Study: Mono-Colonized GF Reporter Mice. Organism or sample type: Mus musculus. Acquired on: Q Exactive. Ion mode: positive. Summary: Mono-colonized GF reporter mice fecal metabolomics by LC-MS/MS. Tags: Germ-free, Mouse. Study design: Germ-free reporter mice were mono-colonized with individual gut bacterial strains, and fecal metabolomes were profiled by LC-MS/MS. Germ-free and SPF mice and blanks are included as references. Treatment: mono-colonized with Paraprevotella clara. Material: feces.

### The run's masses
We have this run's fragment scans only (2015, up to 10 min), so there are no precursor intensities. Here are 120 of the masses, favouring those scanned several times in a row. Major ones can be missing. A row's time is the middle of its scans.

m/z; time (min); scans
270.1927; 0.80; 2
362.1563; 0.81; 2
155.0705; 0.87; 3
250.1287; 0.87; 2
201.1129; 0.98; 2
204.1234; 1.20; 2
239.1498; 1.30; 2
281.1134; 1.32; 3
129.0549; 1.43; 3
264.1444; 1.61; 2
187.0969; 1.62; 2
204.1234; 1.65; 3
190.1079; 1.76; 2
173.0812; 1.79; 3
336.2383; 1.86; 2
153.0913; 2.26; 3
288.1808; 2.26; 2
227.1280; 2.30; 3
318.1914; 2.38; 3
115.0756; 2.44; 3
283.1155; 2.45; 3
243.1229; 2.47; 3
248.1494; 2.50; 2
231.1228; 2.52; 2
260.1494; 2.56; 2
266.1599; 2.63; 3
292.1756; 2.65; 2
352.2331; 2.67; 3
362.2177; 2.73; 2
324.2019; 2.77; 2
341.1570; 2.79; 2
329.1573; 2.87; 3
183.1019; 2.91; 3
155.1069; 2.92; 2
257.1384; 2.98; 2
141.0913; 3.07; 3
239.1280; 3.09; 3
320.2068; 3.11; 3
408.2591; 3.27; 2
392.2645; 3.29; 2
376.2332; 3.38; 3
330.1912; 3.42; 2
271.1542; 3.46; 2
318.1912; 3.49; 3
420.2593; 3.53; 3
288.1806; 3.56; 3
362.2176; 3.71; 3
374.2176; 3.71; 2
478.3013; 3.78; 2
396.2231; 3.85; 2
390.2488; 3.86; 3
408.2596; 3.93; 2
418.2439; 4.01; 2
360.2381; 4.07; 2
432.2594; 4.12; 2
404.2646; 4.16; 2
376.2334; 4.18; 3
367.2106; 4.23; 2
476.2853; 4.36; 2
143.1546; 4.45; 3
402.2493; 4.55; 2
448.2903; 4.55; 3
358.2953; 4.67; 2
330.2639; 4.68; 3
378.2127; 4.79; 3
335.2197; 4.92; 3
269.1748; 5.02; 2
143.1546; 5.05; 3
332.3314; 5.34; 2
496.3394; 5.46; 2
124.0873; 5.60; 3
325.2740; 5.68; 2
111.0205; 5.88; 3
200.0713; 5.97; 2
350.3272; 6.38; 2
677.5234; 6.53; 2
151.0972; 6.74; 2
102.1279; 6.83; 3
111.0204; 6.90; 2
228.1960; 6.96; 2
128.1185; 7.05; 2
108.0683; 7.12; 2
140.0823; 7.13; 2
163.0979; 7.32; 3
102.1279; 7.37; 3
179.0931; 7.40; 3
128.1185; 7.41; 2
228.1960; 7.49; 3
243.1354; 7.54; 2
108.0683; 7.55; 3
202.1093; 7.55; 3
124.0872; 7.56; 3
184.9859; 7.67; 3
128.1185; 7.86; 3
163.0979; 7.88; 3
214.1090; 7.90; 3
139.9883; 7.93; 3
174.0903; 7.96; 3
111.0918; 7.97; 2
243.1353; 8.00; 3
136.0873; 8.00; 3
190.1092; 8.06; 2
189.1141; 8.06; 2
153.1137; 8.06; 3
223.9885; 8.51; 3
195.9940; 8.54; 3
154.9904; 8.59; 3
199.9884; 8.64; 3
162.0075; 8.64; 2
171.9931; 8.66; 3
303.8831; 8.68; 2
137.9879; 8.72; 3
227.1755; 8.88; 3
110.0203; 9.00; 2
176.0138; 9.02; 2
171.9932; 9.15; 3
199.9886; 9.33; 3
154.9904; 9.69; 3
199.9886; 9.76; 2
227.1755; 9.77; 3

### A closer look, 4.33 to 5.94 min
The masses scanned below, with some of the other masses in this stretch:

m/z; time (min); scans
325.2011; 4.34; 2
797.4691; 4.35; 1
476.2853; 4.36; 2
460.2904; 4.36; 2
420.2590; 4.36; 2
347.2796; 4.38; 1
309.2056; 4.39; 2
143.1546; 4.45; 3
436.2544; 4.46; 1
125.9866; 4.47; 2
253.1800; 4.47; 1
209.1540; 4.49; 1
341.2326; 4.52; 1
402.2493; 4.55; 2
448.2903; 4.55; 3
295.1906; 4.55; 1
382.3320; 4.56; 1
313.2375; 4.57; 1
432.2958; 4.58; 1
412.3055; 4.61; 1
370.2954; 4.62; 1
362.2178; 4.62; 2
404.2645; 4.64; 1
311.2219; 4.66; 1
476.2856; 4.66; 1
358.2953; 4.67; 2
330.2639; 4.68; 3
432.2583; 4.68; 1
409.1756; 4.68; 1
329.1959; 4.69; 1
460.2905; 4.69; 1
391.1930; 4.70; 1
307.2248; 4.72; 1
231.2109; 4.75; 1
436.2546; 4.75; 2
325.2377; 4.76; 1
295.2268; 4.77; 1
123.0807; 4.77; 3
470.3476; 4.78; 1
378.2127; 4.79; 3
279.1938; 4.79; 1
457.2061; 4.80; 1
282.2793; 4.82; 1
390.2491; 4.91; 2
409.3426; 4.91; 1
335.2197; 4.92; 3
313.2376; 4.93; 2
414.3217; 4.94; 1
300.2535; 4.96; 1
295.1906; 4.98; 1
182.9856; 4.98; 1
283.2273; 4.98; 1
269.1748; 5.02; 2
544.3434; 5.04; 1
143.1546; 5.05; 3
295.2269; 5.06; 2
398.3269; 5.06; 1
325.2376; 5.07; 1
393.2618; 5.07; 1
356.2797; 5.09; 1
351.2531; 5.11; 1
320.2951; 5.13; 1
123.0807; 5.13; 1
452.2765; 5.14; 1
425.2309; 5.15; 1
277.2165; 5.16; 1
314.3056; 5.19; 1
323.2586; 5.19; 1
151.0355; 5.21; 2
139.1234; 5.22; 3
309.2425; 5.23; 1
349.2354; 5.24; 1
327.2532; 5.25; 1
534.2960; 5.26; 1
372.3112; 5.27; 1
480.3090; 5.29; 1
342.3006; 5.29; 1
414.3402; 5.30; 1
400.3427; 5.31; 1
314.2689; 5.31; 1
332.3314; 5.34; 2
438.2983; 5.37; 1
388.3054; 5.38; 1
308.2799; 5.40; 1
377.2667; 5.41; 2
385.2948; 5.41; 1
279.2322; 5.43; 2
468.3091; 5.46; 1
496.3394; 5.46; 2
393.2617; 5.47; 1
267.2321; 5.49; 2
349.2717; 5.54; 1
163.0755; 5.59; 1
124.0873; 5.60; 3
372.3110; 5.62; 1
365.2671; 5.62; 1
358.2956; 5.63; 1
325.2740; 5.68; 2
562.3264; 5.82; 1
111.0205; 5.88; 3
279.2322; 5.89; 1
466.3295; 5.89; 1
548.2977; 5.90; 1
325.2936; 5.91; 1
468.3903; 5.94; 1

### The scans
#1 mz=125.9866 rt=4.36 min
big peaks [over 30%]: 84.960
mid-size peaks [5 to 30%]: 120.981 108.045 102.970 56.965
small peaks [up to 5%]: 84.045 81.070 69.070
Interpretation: Probably not a sample metabolite as such: calcium adduct ion, CaC3H4NO2+.

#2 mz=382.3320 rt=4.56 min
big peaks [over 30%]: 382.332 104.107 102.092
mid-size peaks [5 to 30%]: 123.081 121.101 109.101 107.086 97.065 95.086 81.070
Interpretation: Best ion formula, uncertain: C23H44NO3+. This spectrum alone may not be enough to confirm it.
Annotated peaks:
  81.070 C6H9+
  95.086 C7H11+
  97.065 C6H9O+
  107.086 C8H11+
  109.101 C8H13+
  382.332 precursor

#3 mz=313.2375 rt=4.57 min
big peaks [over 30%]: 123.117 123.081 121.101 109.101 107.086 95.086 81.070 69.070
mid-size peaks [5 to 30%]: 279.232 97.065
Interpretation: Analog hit: FA 18:2;O | [M+H]+ | delta +15.9949 | +O. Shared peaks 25, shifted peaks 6. Likely C18H32O4, observed as [M+H]+. The scaffold is a hypothesis.
Annotated peaks:
  69.070 C5H9+
  81.070 C6H9+
  95.086 C7H11+
  97.065 C6H9O+
  107.086 C8H11+
  109.101 C8H13+
  123.117 C9H15+ (loss of C9H18O4)

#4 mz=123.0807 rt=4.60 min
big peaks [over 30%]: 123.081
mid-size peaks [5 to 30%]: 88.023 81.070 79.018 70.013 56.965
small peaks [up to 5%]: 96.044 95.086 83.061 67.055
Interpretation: Likely formula C8H10O ([M+H]+, ion C8H11O+).
Annotated peaks:
  67.055 C5H7+ (loss of C3H4O)
  79.018 C5H3O+ (loss of C3H8)
  81.070 C6H9+ (loss of C2H2O)
  95.086 C7H11+ (loss of CO)

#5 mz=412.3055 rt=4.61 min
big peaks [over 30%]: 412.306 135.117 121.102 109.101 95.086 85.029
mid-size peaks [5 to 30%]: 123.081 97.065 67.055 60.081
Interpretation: acylcarnitine; CAR 16:2;O; C23H41NO5; [M+H]+. The places of the oxygens and of any double bond are not determined.
Annotated peaks:
  60.081 C3H10N+
  67.055 C5H7+
  85.029 C4H5O2+
  95.086 C7H11+
  97.065 C6H9O+
  109.101 C8H13+
  135.117 C10H15+
  412.306 precursor

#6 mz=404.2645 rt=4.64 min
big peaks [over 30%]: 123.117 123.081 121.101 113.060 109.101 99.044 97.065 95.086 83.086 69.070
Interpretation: Likely formula C20H34O7 ([M+NH4]+, ion C20H38NO7+).
Annotated peaks:
  69.070 C5H9+
  83.086 C6H11+
  95.086 C7H11+
  97.065 C6H9O+
  99.044 C5H7O2+
  109.101 C8H13+
  113.060 C6H9O2+
  123.117 C9H15+

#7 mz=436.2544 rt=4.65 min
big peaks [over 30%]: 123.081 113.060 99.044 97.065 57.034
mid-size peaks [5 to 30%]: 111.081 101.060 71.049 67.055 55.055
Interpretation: Likely formula C20H34O9 ([M+NH4]+, ion C20H38NO9+).
Annotated peaks:
  55.055 C4H7+
  57.034 C3H5O+
  67.055 C5H7+
  71.049 C4H7O+
  97.065 C6H9O+
  99.044 C5H7O2+
  101.060 C5H9O2+
  111.081 C7H11O+
  113.060 C6H9O2+

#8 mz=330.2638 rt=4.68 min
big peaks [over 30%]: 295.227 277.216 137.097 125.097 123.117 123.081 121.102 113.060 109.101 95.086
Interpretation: Composition C18H36NO4+; not identified further.
Annotated peaks:
  95.086 C7H11+
  109.101 C8H13+
  113.060 C6H9O2+
  123.117 C9H15+
  125.097 C8H13O+
  137.097 C9H13O+
  277.216 C18H29O2+ (loss of 2 H2O + NH3)
  295.227 C18H31O3+ (loss of H2O + NH3)

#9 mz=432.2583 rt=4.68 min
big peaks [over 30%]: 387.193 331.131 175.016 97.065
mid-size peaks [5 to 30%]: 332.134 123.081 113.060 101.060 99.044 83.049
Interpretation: Best ion formula, uncertain: C21H38NO8+. This scan alone may not settle the call.
Annotated peaks:
  83.049 C5H7O+
  97.065 C6H9O+
  99.044 C5H7O2+
  101.060 C5H9O2+
  113.060 C6H9O2+

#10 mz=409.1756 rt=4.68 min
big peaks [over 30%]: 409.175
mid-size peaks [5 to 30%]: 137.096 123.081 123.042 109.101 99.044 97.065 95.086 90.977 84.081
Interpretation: Best ion formula, uncertain: C21H26N2NaO5+. This ion alone may not settle the call.
Annotated peaks:
  84.081 C5H10N+
  95.086 C7H11+
  97.065 C6H9O+
  99.044 C5H7O2+
  109.101 C8H13+
  123.042 C5H8NaO2+
  137.096 C9H13O+
  409.175 precursor

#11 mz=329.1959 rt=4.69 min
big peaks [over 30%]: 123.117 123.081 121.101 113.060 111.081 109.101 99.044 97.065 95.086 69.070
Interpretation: Best ion formula, uncertain: C17H29O6+.
Annotated peaks:
  69.070 C5H9+
  95.086 C7H11+
  97.065 C6H9O+
  99.044 C5H7O2+
  109.101 C8H13+
  111.081 C7H11O+
  113.060 C6H9O2+
  123.117 C9H15+

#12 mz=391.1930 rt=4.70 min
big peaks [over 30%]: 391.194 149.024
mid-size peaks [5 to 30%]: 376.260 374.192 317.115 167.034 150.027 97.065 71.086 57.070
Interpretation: By mass alone: 97.065 C6H9O+, 71.086 C5H11+, 57.070 C4H9+.

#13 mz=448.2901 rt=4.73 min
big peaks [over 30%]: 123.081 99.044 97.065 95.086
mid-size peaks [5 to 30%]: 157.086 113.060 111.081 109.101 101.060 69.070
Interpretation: Likely formula C22H38O8 ([M+NH4]+, ion C22H42NO8+).
Annotated peaks:
  69.070 C5H9+
  95.086 C7H11+
  97.065 C6H9O+
  99.044 C5H7O2+
  101.060 C5H9O2+
  109.101 C8H13+
  111.081 C7H11O+
  113.060 C6H9O2+
  157.086 C8H13O3+

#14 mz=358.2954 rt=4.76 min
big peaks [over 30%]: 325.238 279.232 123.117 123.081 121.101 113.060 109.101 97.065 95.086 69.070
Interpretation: Composition C20H40NO4+; not identified further.
Annotated peaks:
  69.070 C5H9+
  95.086 C7H11+
  97.065 C6H9O+
  109.101 C8H13+
  113.060 C6H9O2+
  123.117 C9H15+
  279.232 C18H31O2+

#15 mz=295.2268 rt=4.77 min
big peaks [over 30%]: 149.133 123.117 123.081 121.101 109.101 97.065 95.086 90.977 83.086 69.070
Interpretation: Composition C18H31O3+; not identified further.
Annotated peaks:
  69.070 C5H9+
  83.086 C6H11+
  95.086 C7H11+
  97.065 C6H9O+ (loss of C12H22O2)
  109.101 C8H13+ (loss of C10H18O3)
  123.117 C9H15+ (loss of C9H16O3)
  149.133 C11H17+ (loss of C7H14O3)

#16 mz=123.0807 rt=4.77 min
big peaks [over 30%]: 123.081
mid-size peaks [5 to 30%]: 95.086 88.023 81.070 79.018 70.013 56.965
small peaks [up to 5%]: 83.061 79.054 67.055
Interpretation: Likely formula C8H10O ([M+H]+, ion C8H11O+).
Annotated peaks:
  67.055 C5H7+ (loss of C3H4O)
  79.018 C5H3O+ (loss of C3H8)
  79.054 C6H7+ (loss of C2H4O)
  81.070 C6H9+ (loss of C2H2O)
  95.086 C7H11+ (loss of CO)

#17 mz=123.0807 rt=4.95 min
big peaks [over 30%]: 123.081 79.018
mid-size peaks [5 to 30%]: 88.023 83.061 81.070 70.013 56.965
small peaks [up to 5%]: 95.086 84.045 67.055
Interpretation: Likely formula C8H10O ([M+H]+, ion C8H11O+).
Annotated peaks:
  67.055 C5H7+ (loss of C3H4O)
  79.018 C5H3O+ (loss of C3H8)
  81.070 C6H9+ (loss of C2H2O)
  95.086 C7H11+ (loss of CO)

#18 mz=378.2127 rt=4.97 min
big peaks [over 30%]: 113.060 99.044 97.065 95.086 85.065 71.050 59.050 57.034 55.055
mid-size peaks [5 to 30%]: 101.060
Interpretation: Composition C17H32NO8+; not identified further.
Annotated peaks:
  55.055 C4H7+
  57.034 C3H5O+
  59.050 C3H7O+
  71.050 C4H7O+
  85.065 C5H9O+
  95.086 C7H11+
  97.065 C6H9O+
  99.044 C5H7O2+
  101.060 C5H9O2+
  113.060 C6H9O2+
Ranked candidates for C17H28O8 [M+NH4]+:
  C(OCC(COCC1CO1)(COCC1CO1)COCC1CO1)C1CO1 0.23
  other 0.77

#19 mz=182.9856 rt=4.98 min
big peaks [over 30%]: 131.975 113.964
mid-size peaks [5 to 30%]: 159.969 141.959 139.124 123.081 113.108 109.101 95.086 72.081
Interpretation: Probably not a sample metabolite as such: iron adduct ion, FeC5H7N2O2+. This scan alone may not settle the call.

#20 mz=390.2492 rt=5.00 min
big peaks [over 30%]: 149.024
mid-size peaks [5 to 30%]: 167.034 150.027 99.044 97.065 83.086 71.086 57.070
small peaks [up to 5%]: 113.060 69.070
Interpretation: Best ion formula, uncertain: C19H36NO7+. This spectrum alone may not be enough to confirm it.
Annotated peaks:
  57.070 C4H9+
  69.070 C5H9+
  71.086 C5H11+
  83.086 C6H11+
  97.065 C6H9O+
  99.044 C5H7O2+
  113.060 C6H9O2+
  149.024 C8H5O3+
  167.034 C8H7O4+

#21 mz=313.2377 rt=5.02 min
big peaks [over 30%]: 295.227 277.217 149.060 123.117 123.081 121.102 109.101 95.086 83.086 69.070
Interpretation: Composition C18H33O4+; not identified further.
Annotated peaks:
  69.070 C5H9+
  83.086 C6H11+
  95.086 C7H11+
  109.101 C8H13+
  123.117 C9H15+ (loss of C9H18O4)
  149.060 C9H9O2+
  277.217 C18H29O2+ (loss of 2 H2O)
  295.227 C18H31O3+ (loss of H2O)

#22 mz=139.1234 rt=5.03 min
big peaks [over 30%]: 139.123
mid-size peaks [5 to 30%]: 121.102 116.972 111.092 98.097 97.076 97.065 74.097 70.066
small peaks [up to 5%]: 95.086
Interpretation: Best ion formula, uncertain: C8H15N2+. This spectrum alone may not be enough to confirm it.
Annotated peaks:
  70.066 C4H8N+ (loss of C4H7N)
  74.097 C4H12N+ (loss of C4H3N)
  95.086 C7H11+ (loss of CH4N2)
  97.076 C5H9N2+ (loss of C3H6)
  98.097 C6H12N+ (loss of C2H3N)
  111.092 C6H11N2+ (loss of C2H4)
  139.123 precursor

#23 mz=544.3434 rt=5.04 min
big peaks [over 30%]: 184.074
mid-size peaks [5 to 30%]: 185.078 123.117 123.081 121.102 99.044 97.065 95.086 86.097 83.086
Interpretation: Candidate ion formulas, none certain: C35H46NO4+ 0.66. Under C35H46NO4+: assigned product ions: 123.117 C9H15+, 99.044 C5H7O2+, 97.065 C6H9O+, 95.086 C7H11+, 86.097 C5H12N+, 83.086 C6H11+.

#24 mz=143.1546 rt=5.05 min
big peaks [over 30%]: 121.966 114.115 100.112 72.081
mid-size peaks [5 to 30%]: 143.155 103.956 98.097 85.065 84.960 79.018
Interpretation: Likely formula C8H18N2 ([M+H]+, ion C8H19N2+).
Annotated peaks:
  72.081 C4H10N+ (loss of C4H9N)
  98.097 C6H12N+ (loss of C2H7N)
  100.112 C6H14N+ (loss of C2H5N)
  143.155 precursor

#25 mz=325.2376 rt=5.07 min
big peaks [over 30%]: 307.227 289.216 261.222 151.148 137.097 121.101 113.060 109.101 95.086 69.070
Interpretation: Composition C19H33O4+; not identified further.
Annotated peaks:
  69.070 C5H9+
  95.086 C7H11+
  109.101 C8H13+
  113.060 C6H9O2+
  137.097 C9H13O+ (loss of C10H20O3)
  151.148 C11H19+ (loss of C8H14O4)
  261.222 C18H29O+ (loss of CH2O2 + H2O)
  289.216 C19H29O2+ (loss of 2 H2O)
  307.227 C19H31O3+ (loss of H2O)

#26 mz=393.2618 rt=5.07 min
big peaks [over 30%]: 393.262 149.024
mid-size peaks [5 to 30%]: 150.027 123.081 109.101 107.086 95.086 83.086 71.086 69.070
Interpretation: Likely formula C21H38O5 ([M+Na]+, ion C21H38NaO5+). This scan alone may not settle the call.
Annotated peaks:
  69.070 C5H9+
  71.086 C5H11+
  83.086 C6H11+
  95.086 C7H11+
  107.086 C8H11+
  109.101 C8H13+
  393.262 precursor

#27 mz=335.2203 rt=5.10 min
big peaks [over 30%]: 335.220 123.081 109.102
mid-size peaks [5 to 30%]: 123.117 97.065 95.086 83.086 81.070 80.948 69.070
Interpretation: Likely the lipid FA 18:2;O2 (C18H32O4, [M+Na]+). This ion alone may not settle the call.
Annotated peaks:
  69.070 C5H9+
  81.070 C6H9+
  83.086 C6H11+
  95.086 C7H11+
  97.065 C6H9O+
  109.102 C8H13+
  123.117 C9H15+
  335.220 precursor

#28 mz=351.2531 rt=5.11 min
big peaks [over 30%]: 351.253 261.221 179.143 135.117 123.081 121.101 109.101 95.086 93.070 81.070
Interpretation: Level 3: related to FA 18:3;O, with +C3H4O (+56.0262 Da). (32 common, 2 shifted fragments) So [M+H]+ of C21H34O4. Treat the relationship as a lead only.
Annotated peaks:
  81.070 C6H9+
  93.070 C7H9+
  95.086 C7H11+
  109.101 C8H13+
  135.117 C10H15+
  179.143 C12H19O+ (loss of C9H16O3)
  351.253 precursor

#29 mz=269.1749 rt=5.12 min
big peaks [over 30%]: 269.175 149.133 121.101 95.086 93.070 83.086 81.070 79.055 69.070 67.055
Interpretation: Composition C15H25O4+; not identified further.
Annotated peaks:
  67.055 C5H7+
  69.070 C5H9+
  79.055 C6H7+ (loss of C9H18O4)
  81.070 C6H9+ (loss of C9H16O4)
  83.086 C6H11+ (loss of C9H14O4)
  93.070 C7H9+ (loss of C8H16O4)
  95.086 C7H11+ (loss of C8H14O4)
  149.133 C11H17+ (loss of C4H8O4)
  269.175 precursor

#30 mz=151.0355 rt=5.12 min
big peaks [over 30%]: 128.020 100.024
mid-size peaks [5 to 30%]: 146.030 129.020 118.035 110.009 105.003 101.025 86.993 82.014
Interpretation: Probably not a sample metabolite as such: magnesium adduct ion, MgC5H7N2O2+.

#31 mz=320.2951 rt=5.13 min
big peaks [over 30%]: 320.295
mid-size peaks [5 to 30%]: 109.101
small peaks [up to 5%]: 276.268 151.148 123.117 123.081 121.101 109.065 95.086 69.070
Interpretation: Composition C21H38NO+; not identified further.
Annotated peaks:
  69.070 C5H9+
  95.086 C7H11+
  109.065 C7H9O+
  109.101 C8H13+
  123.117 C9H15+ (loss of C12H23NO)
  151.148 C11H19+ (loss of C10H19NO)
  276.268 C19H34N+ (loss of C2H4O)
  320.295 precursor
Ranked candidates for C21H37NO [M+H]+:
  Funtumidine, CC(O)C1CCC2C3CCC4CC(N)CCC4(C)C3CCC12C 0.07
  [CH2-][NH2+]C1(C)C=CC(C(C)CCC=C(C)CCC2OC2(C)C)CC1 0.04
  other 0.89

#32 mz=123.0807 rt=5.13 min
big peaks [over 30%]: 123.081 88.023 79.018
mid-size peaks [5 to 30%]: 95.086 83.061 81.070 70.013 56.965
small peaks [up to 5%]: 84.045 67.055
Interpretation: Likely formula C8H10O ([M+H]+, ion C8H11O+).
Annotated peaks:
  67.055 C5H7+ (loss of C3H4O)
  79.018 C5H3O+ (loss of C3H8)
  81.070 C6H9+ (loss of C2H2O)
  95.086 C7H11+ (loss of CO)

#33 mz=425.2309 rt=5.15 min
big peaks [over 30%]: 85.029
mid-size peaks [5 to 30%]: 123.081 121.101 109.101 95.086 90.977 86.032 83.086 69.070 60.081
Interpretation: Best ion formula, uncertain: C21H38KO6+. This ion alone may not settle the call.
Annotated peaks:
  69.070 C5H9+
  83.086 C6H11+
  85.029 C4H5O2+
  95.086 C7H11+
  109.101 C8H13+

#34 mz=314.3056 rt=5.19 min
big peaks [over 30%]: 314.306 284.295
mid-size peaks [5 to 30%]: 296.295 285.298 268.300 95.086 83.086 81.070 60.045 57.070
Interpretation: Composition C19H40NO2+; not identified further.
Annotated peaks:
  57.070 C4H9+
  60.045 C2H6NO+
  81.070 C6H9+
  83.086 C6H11+
  95.086 C7H11+
  268.300 C18H38N+ (loss of CH2O2)
  284.295 C18H38NO+ (loss of CH2O)
  296.295 C19H38NO+ (loss of H2O)
  314.306 precursor
Ranked candidates for C19H39NO2 [M+H]+:
  2-amino-1-hydroxynonadecan-3-one, CCCCCCCCCCCCCCCCC(=O)C(N)CO 0.10
  other 0.90

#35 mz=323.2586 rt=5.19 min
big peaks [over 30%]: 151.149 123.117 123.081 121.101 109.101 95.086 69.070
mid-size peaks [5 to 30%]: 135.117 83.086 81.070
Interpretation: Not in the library, but it fragments like FA 18:2;O offset by +26.0157 = +C2H2. 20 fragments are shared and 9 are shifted. Formula C20H34O3, [M+H]+. The formula is firmer than the structure.
Annotated peaks:
  69.070 C5H9+
  81.070 C6H9+
  83.086 C6H11+
  95.086 C7H11+
  109.101 C8H13+
  123.117 C9H15+
  135.117 C10H15+ (loss of C10H20O3)

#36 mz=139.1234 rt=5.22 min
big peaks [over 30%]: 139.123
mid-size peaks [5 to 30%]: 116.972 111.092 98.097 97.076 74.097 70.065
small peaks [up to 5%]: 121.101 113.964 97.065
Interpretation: Best ion formula, uncertain: C8H15N2+. This spectrum alone may not be enough to confirm it.
Annotated peaks:
  70.065 C4H8N+ (loss of C4H7N)
  74.097 C4H12N+ (loss of C4H3N)
  97.076 C5H9N2+ (loss of C3H6)
  98.097 C6H12N+ (loss of C2H3N)
  111.092 C6H11N2+ (loss of C2H4)
  139.123 precursor

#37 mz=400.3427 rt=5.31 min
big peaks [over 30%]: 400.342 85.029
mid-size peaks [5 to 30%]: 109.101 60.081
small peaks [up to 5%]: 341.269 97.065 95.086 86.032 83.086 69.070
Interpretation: [M+H]+ of CAR 16:0, C23H45NO4 (rule-based lipid annotation).
Annotated peaks:
  60.081 C3H10N+
  85.029 C4H5O2+
  97.065 C6H9O+
  109.101 C8H13+
  400.342 precursor

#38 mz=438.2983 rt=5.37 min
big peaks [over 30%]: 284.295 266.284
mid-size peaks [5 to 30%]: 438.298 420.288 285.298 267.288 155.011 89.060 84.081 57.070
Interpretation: Elutes with scan 37, and together they fit one molecule, C23H45NO4, as [M+H]+ there and [M+K]+ here. Going by this scan only: C21H44NO6P, [M+H]+: LPE O-16:1 or an isomer (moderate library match).
Annotated peaks:
  84.081 C5H10N+
  155.011 C3H8O5P+
  266.284 C18H36N+ (loss of C3H9O6P)
  284.295 C18H38NO+ (loss of C3H7O5P)
  420.288 C21H43NO5P+ (loss of H2O)
  438.298 precursor

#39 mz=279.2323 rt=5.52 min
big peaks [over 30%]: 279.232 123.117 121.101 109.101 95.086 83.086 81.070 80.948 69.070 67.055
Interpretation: Composition C18H31O2+; not identified further.
Annotated peaks:
  67.055 C5H7+
  69.070 C5H9+
  81.070 C6H9+ (loss of C12H22O2)
  83.086 C6H11+ (loss of C12H20O2)
  95.086 C7H11+ (loss of C11H20O2)
  109.101 C8H13+ (loss of C10H18O2)
  123.117 C9H15+ (loss of C9H16O2)
  279.232 precursor

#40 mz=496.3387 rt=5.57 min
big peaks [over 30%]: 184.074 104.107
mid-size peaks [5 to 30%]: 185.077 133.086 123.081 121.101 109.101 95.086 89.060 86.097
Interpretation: Fragments are those of a lysophosphatidylcholine. Mass fits LPC 16:0, C24H50NO7P, as [M+H]+.
Annotated peaks:
  86.097 C5H12N+
  95.086 C7H11+
  104.107 C5H14NO+
  109.101 C8H13+
  184.074 C5H15NO4P+

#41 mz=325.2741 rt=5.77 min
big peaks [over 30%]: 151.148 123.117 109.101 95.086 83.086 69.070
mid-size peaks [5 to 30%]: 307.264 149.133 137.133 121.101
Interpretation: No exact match. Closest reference: FA 18:1;O2 ([M+H-H2O]+ 297.2424), shifted by +28.0313 (+C2H4). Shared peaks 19, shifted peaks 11. That gives C20H37O3+. The link is tentative.
Annotated peaks:
  69.070 C5H9+
  83.086 C6H11+
  95.086 C7H11+
  109.101 C8H13+
  123.117 C9H15+
  137.133 C10H17+ (loss of C10H20O3)
  149.133 C11H17+ (loss of C9H20O3)
  151.148 C11H19+ (loss of C9H18O3)
  307.264 C20H35O2+ (loss of H2O)

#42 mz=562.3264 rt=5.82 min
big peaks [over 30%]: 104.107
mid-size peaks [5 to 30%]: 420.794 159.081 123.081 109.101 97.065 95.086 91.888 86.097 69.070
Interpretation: By mass alone: 109.101 C8H13+, 104.107 C5H14NO+, 97.065 C6H9O+, 95.086 C7H11+, 86.097 C5H12N+, 69.070 C5H9+. Possible markers: 104.107 (choline), 86.097 (leucine or isoleucine immonium).

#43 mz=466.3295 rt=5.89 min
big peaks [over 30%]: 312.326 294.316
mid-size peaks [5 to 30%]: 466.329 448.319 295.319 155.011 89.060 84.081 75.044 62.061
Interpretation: Likely formula C23H48NO6P ([M+H]+, ion C23H49NO6P+).
Annotated peaks:
  62.061 C2H8NO+
  75.044 C3H7O2+
  84.081 C5H10N+
  155.011 C3H8O5P+
  294.316 C20H40N+ (loss of C3H9O6P)
  312.326 C20H42NO+ (loss of C3H7O5P)
  448.319 C23H47NO5P+ (loss of H2O)
  466.329 precursor
Ranked candidates for C23H48NO6P [M+H]+:
  CCCCCCCCC=CCCCCCCCCNCCOP(=O)(O)OCC(O)CO (in silico) 0.09
  other 0.91

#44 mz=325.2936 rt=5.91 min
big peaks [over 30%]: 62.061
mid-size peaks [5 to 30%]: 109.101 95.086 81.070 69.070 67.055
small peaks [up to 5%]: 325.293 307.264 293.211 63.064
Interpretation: Tentatively the lipid NAE 18:2 (C20H37NO2, [M+H]+). What was isolated is the M+1 isotope of that ion.

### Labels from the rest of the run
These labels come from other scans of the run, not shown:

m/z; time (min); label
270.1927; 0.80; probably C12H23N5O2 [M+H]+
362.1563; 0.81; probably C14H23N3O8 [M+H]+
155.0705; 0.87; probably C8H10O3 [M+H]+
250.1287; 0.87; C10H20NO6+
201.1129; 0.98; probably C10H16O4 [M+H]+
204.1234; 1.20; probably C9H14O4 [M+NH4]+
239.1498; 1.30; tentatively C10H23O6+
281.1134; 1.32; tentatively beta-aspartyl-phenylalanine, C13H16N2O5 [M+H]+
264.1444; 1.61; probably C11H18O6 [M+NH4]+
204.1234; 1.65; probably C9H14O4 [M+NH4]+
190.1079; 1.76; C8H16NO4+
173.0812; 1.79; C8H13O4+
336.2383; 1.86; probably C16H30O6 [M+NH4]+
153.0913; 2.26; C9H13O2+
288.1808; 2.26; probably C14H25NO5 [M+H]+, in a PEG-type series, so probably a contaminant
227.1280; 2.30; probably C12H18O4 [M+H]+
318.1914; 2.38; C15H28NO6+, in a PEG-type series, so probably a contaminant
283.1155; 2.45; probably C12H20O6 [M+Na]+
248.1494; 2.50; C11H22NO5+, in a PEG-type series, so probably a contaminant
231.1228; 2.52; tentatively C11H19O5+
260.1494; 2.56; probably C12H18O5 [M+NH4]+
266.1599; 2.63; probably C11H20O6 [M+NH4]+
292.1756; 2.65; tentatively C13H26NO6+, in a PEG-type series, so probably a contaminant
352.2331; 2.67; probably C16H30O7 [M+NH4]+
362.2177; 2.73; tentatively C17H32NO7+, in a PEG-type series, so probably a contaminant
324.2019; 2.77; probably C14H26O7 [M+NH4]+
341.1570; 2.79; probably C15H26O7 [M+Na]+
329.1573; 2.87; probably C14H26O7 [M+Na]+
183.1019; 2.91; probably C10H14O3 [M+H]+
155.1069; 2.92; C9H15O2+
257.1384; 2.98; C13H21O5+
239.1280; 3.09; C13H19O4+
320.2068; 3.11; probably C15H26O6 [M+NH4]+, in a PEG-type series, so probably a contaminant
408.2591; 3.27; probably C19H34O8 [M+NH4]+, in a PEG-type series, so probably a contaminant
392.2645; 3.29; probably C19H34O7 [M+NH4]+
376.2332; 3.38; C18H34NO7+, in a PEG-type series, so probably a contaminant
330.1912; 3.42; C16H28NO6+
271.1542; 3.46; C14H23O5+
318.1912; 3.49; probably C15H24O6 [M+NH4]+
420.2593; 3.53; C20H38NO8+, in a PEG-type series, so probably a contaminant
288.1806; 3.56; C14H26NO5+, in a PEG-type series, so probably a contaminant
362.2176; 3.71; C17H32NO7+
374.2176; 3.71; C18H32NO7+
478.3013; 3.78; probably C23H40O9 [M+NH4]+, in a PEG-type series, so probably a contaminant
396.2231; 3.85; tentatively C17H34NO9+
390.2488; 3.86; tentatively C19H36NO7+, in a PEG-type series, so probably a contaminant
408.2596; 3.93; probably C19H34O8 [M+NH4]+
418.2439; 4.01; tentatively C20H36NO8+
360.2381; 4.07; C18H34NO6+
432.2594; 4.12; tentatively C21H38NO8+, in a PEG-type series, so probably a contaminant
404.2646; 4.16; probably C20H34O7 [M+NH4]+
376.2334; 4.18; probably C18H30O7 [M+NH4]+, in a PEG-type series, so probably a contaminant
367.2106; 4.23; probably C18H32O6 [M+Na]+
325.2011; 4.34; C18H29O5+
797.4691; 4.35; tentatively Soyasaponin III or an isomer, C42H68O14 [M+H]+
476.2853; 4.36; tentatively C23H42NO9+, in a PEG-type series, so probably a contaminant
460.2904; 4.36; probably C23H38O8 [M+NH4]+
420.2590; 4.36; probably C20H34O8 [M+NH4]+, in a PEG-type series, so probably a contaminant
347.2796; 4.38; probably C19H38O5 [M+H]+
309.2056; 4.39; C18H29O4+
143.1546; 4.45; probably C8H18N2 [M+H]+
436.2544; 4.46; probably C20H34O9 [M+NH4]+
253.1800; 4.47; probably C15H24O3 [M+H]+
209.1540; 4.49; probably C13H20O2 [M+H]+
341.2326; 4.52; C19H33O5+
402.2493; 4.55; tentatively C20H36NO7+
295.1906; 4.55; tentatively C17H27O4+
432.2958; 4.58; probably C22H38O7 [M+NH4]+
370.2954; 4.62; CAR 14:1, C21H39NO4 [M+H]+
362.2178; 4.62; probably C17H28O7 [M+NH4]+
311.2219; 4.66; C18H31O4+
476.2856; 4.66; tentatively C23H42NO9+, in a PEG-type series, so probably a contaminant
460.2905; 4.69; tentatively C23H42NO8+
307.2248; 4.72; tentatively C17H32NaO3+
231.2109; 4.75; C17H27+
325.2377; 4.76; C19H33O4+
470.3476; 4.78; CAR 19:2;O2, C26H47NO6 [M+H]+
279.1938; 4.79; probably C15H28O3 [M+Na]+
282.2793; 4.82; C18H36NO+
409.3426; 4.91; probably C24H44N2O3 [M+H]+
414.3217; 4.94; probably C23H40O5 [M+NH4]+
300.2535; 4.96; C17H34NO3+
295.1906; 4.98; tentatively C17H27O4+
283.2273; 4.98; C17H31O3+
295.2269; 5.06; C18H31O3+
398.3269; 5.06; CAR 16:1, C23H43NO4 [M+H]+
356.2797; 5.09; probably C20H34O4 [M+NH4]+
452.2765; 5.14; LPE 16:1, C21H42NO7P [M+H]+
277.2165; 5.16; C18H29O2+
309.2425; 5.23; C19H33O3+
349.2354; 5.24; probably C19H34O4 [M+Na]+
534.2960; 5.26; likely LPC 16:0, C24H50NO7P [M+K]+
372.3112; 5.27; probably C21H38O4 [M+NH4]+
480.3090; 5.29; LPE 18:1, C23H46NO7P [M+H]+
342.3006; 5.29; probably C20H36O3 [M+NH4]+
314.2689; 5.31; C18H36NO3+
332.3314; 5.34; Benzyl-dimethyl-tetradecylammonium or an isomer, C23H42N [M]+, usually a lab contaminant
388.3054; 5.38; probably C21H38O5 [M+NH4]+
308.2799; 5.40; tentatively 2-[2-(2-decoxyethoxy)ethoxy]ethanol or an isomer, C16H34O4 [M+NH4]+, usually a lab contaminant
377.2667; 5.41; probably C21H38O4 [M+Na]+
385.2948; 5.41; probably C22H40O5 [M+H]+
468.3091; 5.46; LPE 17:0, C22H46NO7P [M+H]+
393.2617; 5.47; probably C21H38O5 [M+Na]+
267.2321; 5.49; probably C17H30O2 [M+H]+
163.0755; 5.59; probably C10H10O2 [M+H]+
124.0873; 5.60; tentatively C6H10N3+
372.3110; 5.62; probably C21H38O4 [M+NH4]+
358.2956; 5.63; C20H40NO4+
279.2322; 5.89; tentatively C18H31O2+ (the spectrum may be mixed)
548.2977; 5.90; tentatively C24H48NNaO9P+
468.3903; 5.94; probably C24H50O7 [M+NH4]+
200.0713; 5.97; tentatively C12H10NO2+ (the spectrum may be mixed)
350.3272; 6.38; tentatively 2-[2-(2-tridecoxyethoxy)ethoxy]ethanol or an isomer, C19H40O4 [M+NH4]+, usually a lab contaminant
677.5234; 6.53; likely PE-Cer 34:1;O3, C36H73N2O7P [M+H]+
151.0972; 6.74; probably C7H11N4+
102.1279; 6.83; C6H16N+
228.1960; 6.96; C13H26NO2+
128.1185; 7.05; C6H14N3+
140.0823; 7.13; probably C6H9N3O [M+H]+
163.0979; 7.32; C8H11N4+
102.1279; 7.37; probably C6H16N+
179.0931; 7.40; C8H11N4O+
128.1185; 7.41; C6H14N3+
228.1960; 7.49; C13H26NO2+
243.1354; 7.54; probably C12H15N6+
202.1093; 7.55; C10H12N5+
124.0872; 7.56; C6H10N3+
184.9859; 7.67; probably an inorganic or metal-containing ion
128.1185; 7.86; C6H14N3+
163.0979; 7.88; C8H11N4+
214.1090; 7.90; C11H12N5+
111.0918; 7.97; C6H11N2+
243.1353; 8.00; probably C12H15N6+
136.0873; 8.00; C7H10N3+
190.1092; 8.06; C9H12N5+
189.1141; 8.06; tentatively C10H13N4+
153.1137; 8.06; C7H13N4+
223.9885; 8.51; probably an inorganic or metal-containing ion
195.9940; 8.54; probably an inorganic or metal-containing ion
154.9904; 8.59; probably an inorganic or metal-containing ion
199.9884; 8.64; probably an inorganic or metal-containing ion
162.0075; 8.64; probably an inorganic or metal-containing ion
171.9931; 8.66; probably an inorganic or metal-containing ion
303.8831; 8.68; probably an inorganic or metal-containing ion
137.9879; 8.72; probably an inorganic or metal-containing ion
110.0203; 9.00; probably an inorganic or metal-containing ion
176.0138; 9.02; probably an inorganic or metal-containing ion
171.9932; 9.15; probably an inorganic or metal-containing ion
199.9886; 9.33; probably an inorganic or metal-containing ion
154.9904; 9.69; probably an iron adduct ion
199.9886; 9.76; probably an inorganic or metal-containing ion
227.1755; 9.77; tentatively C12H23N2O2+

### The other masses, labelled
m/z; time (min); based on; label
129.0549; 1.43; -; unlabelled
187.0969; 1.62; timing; probably [M+H]+ of the molecule that gives 204.1234 (C9H14O4)
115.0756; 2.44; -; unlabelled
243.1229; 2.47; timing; probably [M+H-H2O]+ of the molecule that gives 283.1155 (C12H20O6)
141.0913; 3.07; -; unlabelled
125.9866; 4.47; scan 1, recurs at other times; probably a calcium adduct ion (perhaps background, or a peak's tail)
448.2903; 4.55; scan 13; probably C22H38O8 [M+NH4]+
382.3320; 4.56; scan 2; tentatively C23H44NO3+
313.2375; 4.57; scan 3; probably C18H32O4 [M+H]+
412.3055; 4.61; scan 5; CAR 16:2;O, C23H41NO5 [M+H]+
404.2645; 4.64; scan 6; probably C20H34O7 [M+NH4]+
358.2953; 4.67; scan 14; C20H40NO4+
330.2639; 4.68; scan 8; C18H36NO4+
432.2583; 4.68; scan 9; tentatively C21H38NO8+, in a PEG-type series, so probably a contaminant
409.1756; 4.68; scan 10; tentatively C21H26N2NaO5+
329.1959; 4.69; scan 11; tentatively C17H29O6+
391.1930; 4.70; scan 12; unlabelled
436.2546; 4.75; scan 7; probably C20H34O9 [M+NH4]+
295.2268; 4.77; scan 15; C18H31O3+
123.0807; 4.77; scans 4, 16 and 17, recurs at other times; probably C8H10O [M+H]+ (perhaps background, or a peak's tail)
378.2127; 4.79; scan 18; C17H32NO8+
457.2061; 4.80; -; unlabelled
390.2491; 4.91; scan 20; tentatively C19H36NO7+
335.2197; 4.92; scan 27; likely FA 18:2;O2, C18H32O4 [M+Na]+
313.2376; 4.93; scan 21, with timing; probably [M+H]+ of the molecule that gives 335.2197 (likely FA 18:2;O2)
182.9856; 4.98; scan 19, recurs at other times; probably an iron adduct ion (perhaps background, or a peak's tail)
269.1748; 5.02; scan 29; C15H25O4+
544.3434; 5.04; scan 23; unlabelled
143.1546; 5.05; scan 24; probably C8H18N2 [M+H]+
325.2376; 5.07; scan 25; C19H33O4+
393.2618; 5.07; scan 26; probably C21H38O5 [M+Na]+
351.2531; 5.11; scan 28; probably C21H34O4 [M+H]+
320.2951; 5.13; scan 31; C21H38NO+
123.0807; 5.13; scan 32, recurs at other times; probably C8H10O [M+H]+ (perhaps background, or a peak's tail)
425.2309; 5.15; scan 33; tentatively C21H38KO6+
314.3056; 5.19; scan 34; C19H40NO2+
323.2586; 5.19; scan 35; probably C20H34O3 [M+H]+
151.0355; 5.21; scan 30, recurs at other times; probably a magnesium adduct ion (perhaps background, or a peak's tail)
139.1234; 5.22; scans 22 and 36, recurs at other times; tentatively C8H15N2+ (perhaps background, or a peak's tail)
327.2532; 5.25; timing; probably [M+H]+ of the molecule that gives 349.2354 (C19H34O4)
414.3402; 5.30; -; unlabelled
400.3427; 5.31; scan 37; CAR 16:0, C23H45NO4 [M+H]+
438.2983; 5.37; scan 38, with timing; tentatively LPE O-16:1 or an isomer, C21H44NO6P [M+H]+, though it may just be [M+K]+ of the molecule that gives 400.3427 (CAR 16:0)
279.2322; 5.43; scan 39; C18H31O2+
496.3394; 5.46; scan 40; LPC 16:0, C24H50NO7P [M+H]+
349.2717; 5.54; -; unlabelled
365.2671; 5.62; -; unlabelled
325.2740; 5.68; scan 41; C20H37O3+
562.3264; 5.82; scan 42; unlabelled
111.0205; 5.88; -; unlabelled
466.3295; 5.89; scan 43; probably C23H48NO6P [M+H]+
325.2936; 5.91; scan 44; perhaps an isotope peak of C20H38NO2+
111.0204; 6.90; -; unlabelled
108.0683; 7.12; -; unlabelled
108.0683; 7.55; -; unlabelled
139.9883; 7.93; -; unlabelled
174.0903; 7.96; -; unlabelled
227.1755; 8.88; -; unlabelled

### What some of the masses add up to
- At 1.65 min, 2 masses probably come from one molecule, C9H14O4: 204.1234 [M+NH4]+ and 187.0969 [M+H]+.
- At 2.45 min, 2 masses probably come from one molecule, C12H20O6: 283.1155 [M+Na]+ and 243.1229 [M+H-H2O]+.
- At 4.92 min, 2 masses probably come from one molecule, likely FA 18:2;O2 (C18H32O4): 335.2197 [M+Na]+ and 313.2376 [M+H]+.
- At 5.24 min, 2 masses probably come from one molecule, C19H34O4: 349.2354 [M+Na]+ and 327.2532 [M+H]+.